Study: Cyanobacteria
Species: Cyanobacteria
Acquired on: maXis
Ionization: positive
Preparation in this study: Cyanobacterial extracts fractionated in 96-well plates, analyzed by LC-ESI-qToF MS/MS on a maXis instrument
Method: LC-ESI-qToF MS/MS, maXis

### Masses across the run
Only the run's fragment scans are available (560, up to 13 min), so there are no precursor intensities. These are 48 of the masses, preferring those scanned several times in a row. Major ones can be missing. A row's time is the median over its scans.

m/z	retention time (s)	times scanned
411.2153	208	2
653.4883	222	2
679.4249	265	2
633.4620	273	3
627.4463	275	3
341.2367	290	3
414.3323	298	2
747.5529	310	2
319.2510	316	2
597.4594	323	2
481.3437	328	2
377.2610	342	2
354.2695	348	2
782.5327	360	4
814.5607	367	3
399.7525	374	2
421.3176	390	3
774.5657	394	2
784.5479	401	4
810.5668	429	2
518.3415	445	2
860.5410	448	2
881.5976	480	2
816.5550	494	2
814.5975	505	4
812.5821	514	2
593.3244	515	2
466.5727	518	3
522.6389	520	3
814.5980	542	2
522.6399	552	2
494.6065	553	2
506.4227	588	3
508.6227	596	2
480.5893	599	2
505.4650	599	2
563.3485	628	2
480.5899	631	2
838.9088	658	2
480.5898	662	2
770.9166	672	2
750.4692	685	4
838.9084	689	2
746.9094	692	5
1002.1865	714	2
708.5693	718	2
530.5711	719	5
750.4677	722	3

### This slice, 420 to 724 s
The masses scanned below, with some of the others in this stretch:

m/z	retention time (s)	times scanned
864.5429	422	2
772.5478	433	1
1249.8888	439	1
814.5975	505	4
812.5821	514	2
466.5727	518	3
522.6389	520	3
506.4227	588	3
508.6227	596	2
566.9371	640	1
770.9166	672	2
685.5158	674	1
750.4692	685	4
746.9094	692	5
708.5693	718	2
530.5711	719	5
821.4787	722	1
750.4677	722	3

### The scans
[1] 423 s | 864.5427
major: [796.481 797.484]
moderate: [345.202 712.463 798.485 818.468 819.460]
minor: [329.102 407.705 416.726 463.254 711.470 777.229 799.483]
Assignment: Best ion formula, uncertain: C48H80Cl2N3O6+. This ion alone may not settle the call. Confidence 0.68.
Peaks:
796.481 C43H72Cl2N3O6+ loss of C5H8
797.484 C47H71Cl2N2O4+

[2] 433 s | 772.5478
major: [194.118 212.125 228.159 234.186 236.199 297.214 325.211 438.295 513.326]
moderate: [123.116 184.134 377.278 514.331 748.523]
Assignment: Tentatively the lipid PS 36:1 (C42H80NO10P, [M+H-H2O]+). Confidence 0.56.
Peaks:
123.116 C9H15+
184.134 C10H18NO2+
194.118 C11H16NO2+
228.159 C12H22NO3+
234.186 C15H24NO+
236.199 C15H26NO+
438.295 C21H45NO6P+

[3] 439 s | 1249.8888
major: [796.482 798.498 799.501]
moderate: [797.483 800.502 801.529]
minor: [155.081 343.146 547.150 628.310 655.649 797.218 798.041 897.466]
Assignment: Best ion formula, uncertain: C64H129O22+. This ion alone may not settle the call.

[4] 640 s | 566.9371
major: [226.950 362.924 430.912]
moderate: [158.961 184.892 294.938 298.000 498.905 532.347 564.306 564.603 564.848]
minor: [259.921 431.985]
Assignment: Likely inorganic or metal-containing ion. This scan alone may not settle the call. Confidence 0.76.

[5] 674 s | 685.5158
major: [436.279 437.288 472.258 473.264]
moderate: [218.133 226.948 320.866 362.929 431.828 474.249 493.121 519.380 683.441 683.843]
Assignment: Best ion formula, uncertain: C39H74O7P+. This ion alone may not settle the call.

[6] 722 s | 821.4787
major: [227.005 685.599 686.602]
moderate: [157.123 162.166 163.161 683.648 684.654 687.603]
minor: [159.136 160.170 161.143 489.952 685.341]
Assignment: Best ion formula, uncertain: C46H70NaO11+. This ion alone may not settle the call. Some main peaks are unassigned, so the spectrum may be mixed.

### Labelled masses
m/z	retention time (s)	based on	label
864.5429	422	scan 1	tentatively C48H80Cl2N3O6+
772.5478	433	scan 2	tentatively PS 36:1, C42H80NO10P [M+H-H2O]+
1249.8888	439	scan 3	tentatively C64H129O22+
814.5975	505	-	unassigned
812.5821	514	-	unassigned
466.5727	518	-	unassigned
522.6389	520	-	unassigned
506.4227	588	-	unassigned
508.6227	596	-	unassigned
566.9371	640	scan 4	probably an inorganic or metal-containing ion
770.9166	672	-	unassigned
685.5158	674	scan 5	tentatively C39H74O7P+
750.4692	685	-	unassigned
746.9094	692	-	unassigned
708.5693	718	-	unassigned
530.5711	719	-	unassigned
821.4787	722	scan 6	tentatively C46H70NaO11+ (the spectrum may be mixed)
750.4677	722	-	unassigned